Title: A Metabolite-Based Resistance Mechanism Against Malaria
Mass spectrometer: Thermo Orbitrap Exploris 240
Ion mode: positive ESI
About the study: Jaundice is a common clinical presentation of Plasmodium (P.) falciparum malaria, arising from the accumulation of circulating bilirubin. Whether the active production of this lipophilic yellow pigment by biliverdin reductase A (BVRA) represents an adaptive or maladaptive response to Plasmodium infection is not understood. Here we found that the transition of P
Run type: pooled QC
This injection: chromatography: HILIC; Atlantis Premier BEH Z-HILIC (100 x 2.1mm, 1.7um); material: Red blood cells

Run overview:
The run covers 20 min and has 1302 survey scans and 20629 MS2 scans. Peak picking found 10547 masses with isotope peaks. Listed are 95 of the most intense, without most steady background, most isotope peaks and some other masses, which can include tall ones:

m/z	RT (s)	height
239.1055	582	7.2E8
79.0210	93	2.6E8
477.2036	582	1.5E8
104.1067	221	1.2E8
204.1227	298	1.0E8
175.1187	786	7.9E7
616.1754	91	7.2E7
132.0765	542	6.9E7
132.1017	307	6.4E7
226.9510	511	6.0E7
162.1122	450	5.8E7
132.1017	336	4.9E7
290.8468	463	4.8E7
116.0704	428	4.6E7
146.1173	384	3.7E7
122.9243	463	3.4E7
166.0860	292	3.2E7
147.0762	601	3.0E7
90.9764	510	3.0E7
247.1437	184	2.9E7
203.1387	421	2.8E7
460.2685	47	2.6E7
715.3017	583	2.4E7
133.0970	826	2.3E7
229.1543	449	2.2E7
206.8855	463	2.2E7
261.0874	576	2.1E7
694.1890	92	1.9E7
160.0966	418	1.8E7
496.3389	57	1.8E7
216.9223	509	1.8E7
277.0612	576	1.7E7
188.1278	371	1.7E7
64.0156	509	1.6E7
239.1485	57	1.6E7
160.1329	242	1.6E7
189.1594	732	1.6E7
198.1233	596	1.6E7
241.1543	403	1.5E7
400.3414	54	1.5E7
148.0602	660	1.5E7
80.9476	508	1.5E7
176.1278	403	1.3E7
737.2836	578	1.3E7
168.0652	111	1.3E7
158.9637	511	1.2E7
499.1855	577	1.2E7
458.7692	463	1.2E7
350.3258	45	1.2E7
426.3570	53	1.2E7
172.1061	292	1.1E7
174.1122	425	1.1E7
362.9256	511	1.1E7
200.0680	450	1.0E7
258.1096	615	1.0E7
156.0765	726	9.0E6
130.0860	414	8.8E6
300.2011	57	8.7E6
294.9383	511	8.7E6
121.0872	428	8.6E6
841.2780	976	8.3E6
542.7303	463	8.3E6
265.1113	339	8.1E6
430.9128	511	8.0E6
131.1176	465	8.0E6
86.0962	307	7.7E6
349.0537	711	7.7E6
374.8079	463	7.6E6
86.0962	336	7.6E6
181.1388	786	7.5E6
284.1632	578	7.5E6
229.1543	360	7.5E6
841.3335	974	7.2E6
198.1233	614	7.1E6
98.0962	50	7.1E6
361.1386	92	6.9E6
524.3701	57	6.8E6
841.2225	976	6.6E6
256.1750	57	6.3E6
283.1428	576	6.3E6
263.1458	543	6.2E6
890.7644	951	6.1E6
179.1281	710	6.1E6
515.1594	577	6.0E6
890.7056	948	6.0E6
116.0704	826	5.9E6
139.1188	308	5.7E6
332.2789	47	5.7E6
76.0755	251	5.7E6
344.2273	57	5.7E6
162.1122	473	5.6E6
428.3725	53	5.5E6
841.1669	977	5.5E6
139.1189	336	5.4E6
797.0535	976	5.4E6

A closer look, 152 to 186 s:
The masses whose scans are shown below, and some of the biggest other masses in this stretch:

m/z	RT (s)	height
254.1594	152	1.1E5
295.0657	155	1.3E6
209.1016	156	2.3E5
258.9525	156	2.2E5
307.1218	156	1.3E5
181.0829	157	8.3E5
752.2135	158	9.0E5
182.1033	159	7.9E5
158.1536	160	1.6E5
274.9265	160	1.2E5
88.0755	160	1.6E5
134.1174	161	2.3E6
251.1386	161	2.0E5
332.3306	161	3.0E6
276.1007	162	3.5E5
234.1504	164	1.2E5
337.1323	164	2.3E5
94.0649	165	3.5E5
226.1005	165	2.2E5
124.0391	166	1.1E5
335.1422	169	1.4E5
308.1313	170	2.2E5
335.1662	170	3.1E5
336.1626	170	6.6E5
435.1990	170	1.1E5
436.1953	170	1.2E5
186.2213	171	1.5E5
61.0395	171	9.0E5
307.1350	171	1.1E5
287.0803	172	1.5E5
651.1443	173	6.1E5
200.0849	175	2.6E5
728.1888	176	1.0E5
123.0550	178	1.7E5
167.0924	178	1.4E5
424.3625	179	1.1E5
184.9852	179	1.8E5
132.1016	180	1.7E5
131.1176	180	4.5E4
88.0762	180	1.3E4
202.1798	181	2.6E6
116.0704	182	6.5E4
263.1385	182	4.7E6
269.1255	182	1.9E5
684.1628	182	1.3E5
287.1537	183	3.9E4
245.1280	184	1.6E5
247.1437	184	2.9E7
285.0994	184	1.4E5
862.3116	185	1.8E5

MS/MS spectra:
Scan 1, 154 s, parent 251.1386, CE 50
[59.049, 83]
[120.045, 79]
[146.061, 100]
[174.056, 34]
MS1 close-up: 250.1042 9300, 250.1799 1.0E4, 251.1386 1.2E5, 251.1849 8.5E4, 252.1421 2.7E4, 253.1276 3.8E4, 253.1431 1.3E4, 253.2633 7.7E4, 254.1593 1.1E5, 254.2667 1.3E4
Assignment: Ion C13H19N2O3+, likely [M+H]+ of C13H18N2O3; structure open.
Peak assignments:
m/z 59.049 C3H7O+
m/z 120.045 C7H6NO+
m/z 146.061 C9H8NO+

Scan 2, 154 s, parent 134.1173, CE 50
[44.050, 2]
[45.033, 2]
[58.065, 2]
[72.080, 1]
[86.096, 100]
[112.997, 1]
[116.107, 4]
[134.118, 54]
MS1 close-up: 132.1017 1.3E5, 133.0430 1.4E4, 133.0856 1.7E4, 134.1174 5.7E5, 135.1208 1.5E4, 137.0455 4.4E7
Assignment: Composition C6H16NO2+; not identified further.
Peak assignments:
m/z 86.096 C5H12N+ (loss of CH4O2)
m/z 134.118 C6H16NO2+ (precursor)

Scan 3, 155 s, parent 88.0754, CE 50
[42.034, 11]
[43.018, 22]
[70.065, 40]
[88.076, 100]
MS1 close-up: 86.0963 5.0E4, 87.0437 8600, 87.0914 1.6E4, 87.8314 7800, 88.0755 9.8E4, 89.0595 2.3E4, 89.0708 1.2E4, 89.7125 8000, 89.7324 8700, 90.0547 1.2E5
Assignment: Ion C4H10NO+, likely [M+H]+ of C4H9NO; structure open.
Peak assignments:
m/z 42.034 C2H4N+ (loss of C2H6O)
m/z 43.018 C2H3O+ (loss of C2H7N)
m/z 70.065 C4H8N+ (loss of H2O)
m/z 88.076 C4H10NO+ (precursor)
Structure candidates for C4H9NO [M+H]+, most likely first:
Dimethylacetamide, CC(=O)N(C)C, p=0.15
N-ethylacetamide, CCNC(C)=O, p=0.06
2-(1-Aziridinyl)ethanol, OCCN1CC1, p=0.04
other, p=0.75

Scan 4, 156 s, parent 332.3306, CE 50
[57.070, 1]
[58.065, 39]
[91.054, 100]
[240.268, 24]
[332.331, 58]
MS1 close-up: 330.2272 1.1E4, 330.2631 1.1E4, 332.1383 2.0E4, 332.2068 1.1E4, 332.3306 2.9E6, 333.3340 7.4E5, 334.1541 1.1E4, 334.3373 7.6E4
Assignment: Benzyl-dimethyl-tetradecylammonium, CCCCCCCCCCCCCC[N+](C)(C)Cc1ccccc1 or a close isomer (C23H42N, [M]+). Class: Benzene and substituted derivatives.
Peak assignments:
m/z 58.065 C3H8N+
m/z 91.054 C7H7+
m/z 240.268 C16H34N+ (loss of C7H8)
m/z 332.331 C23H42N+ (precursor)

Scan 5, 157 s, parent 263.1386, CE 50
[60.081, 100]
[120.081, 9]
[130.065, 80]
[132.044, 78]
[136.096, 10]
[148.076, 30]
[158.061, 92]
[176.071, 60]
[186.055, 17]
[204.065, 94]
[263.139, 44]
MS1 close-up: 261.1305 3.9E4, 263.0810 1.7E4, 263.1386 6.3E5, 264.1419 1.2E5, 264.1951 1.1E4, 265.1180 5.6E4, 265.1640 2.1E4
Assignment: Composition C14H19N2O3+; not identified further.
Peak assignments:
m/z 60.081 C3H10N+
m/z 120.081 C8H10N+
m/z 130.065 C9H8N+
m/z 132.044 C8H6NO+
m/z 148.076 C9H10NO+
m/z 158.061 C10H8NO+
m/z 176.071 C10H10NO2+ (loss of C4H9NO)
m/z 186.055 C11H8NO2+
m/z 204.065 C11H10NO3+ (loss of C3H9N)
m/z 263.139 C14H19N2O3+ (precursor)

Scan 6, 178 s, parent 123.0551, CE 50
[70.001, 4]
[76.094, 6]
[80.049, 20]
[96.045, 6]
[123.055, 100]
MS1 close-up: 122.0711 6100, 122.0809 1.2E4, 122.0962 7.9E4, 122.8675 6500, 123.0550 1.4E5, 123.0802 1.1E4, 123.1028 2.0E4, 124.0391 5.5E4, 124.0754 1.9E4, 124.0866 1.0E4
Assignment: Tentatively Isonicotinamide, NC(=O)c1ccncc1 or a related isomer (C6H6N2O, [M+H]+).
Peak assignments:
m/z 80.049 C5H6N+ (loss of HNCO)
m/z 96.045 C5H6NO+ (loss of HCN)
m/z 123.055 C6H7N2O+ (precursor)

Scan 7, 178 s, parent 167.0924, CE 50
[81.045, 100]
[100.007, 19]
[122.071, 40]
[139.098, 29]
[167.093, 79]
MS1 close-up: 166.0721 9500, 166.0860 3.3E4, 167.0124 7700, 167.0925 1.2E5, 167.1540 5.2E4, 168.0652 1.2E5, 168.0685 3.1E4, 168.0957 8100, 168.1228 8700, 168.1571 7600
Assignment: Tentatively 4-amino-5-formamidomethyl-2-methylpyrimidine, Cc1ncc(CNC=O)c(N)n1 (C7H10N4O, [M+H]+).
Peak assignments:
m/z 81.045 C4H5N2+ (loss of C3H6N2O)
m/z 122.071 C6H8N3+ (loss of CH3NO)
m/z 139.098 C6H11N4+ (loss of CO)
m/z 167.093 C7H11N4O+ (precursor)
Structure candidates for C7H10N4O [M+H]+, most likely first:
4-amino-5-formamidomethyl-2-methylpyrimidine, Cc1ncc(CNC=O)c(N)n1, p=0.65
other, p=0.35

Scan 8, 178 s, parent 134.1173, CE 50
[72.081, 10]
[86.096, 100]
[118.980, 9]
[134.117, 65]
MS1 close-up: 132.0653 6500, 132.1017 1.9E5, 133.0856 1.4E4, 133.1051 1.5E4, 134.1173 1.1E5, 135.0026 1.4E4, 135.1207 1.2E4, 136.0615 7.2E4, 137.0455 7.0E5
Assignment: Ion C6H16NO2+, likely [M+H]+ of C6H15NO2; structure open.
Peak assignments:
m/z 72.081 C4H10N+ (loss of C2H6O2)
m/z 86.096 C5H12N+ (loss of CH4O2)
m/z 134.117 C6H16NO2+ (precursor)

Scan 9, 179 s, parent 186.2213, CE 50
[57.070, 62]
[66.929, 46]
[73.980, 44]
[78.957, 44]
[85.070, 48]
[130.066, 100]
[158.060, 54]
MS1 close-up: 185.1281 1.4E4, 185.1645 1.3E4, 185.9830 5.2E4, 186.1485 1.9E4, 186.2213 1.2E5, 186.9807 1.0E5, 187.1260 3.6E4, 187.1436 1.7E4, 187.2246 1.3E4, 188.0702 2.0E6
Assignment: Ion formula probably C12H28N+. Some main peaks are unassigned, so the spectrum may be mixed.

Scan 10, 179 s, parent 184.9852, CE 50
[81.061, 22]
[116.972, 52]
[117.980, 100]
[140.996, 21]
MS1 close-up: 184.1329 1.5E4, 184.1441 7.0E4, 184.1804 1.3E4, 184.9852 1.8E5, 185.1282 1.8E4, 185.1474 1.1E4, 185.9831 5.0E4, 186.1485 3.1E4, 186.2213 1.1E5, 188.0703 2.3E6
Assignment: Likely inorganic or metal-containing ion.

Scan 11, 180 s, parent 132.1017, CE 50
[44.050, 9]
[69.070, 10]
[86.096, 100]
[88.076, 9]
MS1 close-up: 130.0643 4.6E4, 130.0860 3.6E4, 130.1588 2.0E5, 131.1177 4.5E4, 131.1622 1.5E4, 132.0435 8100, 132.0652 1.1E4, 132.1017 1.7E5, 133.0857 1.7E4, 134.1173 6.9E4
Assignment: Likely Leucine, CC(C)CC(N)C(=O)O or a close isomer (C6H13NO2, [M+H]+).
Peak assignments:
m/z 44.050 C2H6N+ (loss of C4H8O2)
m/z 69.070 C5H9+ (loss of CH5NO2)
m/z 86.096 C5H12N+ (loss of CH2O2)
m/z 88.076 C4H10NO+ (loss of C2H4O)

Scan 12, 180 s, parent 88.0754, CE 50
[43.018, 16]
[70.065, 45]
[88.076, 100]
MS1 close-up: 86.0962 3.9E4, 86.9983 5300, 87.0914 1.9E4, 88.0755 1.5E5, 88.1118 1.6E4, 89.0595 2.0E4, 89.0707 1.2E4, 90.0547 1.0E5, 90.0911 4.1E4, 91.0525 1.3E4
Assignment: Ion C4H10NO+, likely [M+H]+ of C4H9NO; structure open.
Peak assignments:
m/z 43.018 C2H3O+ (loss of C2H7N)
m/z 70.065 C4H8N+ (loss of H2O)
m/z 88.076 C4H10NO+ (precursor)
Structure candidates for C4H9NO [M+H]+, most likely first:
Dimethylacetamide, CC(=O)N(C)C, p=0.12
3-aminobutan-2-one, CC(=O)C(C)N, p=0.07
pyrrolidin-3-ol, OC1CCNC1, p=0.04
2-(1-Aziridinyl)ethanol, OCCN1CC1, p=0.03
other, p=0.74

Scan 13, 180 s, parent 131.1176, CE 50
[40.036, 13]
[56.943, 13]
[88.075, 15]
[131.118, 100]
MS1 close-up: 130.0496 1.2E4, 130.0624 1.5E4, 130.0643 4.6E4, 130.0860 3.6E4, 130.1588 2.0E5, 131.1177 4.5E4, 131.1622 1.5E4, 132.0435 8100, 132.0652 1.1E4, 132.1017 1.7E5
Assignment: Ion C6H15N2O+, likely [M+H]+ of C6H14N2O; structure open.

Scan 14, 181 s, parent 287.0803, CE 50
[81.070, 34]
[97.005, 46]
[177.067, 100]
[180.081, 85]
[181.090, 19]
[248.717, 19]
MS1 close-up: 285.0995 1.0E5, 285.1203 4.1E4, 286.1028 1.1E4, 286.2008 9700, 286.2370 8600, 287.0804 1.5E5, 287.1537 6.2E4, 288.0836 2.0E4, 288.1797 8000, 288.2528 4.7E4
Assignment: Ion formula probably C9H21O6P2+.
Peak assignments:
m/z 81.070 C6H9+
m/z 97.005 CH6O3P+
m/z 177.067 C7H14O3P+
Structure candidates for C9H20O6P2 [M+H]+, most likely first:
CCC1(COP(C)(=O)OC)COP(C)(=O)OC1, p=0.38
other, p=0.62

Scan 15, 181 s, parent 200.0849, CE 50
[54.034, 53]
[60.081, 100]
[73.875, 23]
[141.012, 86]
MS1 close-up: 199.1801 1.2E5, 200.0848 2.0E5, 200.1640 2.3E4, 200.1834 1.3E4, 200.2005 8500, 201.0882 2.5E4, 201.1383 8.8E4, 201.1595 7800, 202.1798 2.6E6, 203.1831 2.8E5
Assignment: Ion formula probably C8H14N3OS+.
Peak assignments:
m/z 54.034 C3H4N+
m/z 60.081 C3H10N+
m/z 141.012 C5H5N2OS+ (loss of C3H9N)

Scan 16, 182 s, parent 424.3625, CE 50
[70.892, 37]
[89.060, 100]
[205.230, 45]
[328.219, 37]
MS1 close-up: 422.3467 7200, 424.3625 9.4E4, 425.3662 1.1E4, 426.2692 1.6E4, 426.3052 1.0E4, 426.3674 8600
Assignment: Tentatively Laureth-5, CCCCCCCCCCCCOCCOCCOCCOCCOCCO or a related isomer (C22H46O6, [M+NH4]+). Some main peaks are unassigned, so the spectrum may be mixed.

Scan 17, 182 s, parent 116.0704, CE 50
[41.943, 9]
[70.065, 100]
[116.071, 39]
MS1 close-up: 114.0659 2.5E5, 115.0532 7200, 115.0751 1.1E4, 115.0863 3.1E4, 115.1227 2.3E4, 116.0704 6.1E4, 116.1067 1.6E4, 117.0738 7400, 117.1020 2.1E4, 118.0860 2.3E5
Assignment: Ion C5H10NO2+, likely [M+H]+ of C5H9NO2; structure open. A better scan would help confirm this.
Peak assignments:
m/z 70.065 C4H8N+ (loss of CH2O2)
m/z 116.071 C5H10NO2+ (precursor)
Structure candidates for C5H9NO2 [M+H]+, most likely first:
Proline, O=C(O)C1CCCN1, p=0.33
other, p=0.67

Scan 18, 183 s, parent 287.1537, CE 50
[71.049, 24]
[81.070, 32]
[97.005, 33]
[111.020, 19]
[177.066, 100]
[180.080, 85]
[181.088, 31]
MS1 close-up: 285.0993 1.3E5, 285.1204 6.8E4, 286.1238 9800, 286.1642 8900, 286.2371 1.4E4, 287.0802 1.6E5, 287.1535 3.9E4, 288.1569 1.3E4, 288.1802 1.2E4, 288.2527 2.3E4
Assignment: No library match. No formula scored well. By mass alone: 81.070 C6H9+, 71.049 C4H7O+. The spectrum may be mixed.

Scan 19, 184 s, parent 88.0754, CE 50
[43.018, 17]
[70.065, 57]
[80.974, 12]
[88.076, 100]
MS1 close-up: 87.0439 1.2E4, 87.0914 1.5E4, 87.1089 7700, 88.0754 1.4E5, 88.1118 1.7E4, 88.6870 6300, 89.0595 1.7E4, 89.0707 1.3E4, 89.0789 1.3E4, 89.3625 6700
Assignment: Ion C4H10NO+, likely [M+H]+ of C4H9NO; structure open.
Peak assignments:
m/z 43.018 C2H3O+ (loss of C2H7N)
m/z 70.065 C4H8N+ (loss of H2O)
m/z 88.076 C4H10NO+ (precursor)
Structure candidates for C4H9NO [M+H]+, most likely first:
2-(1-Aziridinyl)ethanol, OCCN1CC1, p=0.28
other, p=0.72

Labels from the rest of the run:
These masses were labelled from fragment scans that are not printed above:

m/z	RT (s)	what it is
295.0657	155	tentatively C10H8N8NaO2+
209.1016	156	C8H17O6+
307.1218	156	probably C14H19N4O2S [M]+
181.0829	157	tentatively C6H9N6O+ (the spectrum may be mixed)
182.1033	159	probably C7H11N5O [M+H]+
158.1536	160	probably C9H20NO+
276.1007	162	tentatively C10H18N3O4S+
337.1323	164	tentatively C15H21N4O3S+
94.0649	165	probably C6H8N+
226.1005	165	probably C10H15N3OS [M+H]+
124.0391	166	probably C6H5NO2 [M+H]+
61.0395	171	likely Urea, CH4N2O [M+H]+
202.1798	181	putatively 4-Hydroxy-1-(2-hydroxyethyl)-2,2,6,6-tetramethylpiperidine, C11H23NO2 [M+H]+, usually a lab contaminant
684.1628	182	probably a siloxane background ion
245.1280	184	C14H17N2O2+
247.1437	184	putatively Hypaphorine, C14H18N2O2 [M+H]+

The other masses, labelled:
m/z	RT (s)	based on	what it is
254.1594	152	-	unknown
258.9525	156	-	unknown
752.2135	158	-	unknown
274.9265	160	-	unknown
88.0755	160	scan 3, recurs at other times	probably C4H9NO [M+H]+ (perhaps background, or a peak's tail)
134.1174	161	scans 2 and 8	probably C6H15NO2 [M+H]+
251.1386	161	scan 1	probably C13H18N2O3 [M+H]+
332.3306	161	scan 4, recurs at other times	Benzyl-dimethyl-tetradecylammonium or an isomer, C23H42N [M]+, usually a lab contaminant (perhaps background, or a peak's tail)
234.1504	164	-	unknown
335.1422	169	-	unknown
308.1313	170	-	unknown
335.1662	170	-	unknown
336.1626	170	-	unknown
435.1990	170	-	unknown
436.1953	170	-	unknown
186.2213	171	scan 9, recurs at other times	tentatively C12H28N+ (the spectrum may be mixed) (perhaps background, or a peak's tail)
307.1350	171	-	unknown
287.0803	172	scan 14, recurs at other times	tentatively C9H21O6P2+ (perhaps background, or a peak's tail)
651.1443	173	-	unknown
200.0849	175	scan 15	tentatively C8H14N3OS+
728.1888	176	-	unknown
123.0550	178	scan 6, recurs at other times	tentatively Isonicotinamide or an isomer, C6H6N2O [M+H]+ (perhaps background, or a peak's tail)
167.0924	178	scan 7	tentatively 4-amino-5-formamidomethyl-2-methylpyrimidine, C7H10N4O [M+H]+
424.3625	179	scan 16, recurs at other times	tentatively Laureth-5 or an isomer, C22H46O6 [M+NH4]+ (the spectrum may be mixed), usually a lab contaminant (perhaps background, or a peak's tail)
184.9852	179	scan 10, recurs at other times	probably an inorganic or metal-containing ion (perhaps background, or a peak's tail)
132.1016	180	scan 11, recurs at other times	likely Leucine or an isomer, C6H13NO2 [M+H]+ (perhaps background, or a peak's tail)
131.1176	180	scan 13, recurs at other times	probably C6H14N2O [M+H]+ (perhaps background, or a peak's tail)
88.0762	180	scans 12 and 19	probably C4H9NO [M+H]+
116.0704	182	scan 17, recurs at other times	probably C5H9NO2 [M+H]+ (perhaps background, or a peak's tail)
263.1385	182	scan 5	C14H19N2O3+
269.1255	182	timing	probably [M+Na]+ of the molecule that gives 247.1437 (putatively Hypaphorine)
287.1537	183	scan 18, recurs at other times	unknown (perhaps background, or a peak's tail)
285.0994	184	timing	probably [M+K]+ of the molecule that gives 247.1437 (putatively Hypaphorine)
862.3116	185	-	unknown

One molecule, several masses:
- At 184 s, 3 masses probably come from one molecule, putatively Hypaphorine (C14H18N2O2): 247.1437 [M+H]+, 269.1255 [M+Na]+ and 285.0994 [M+K]+.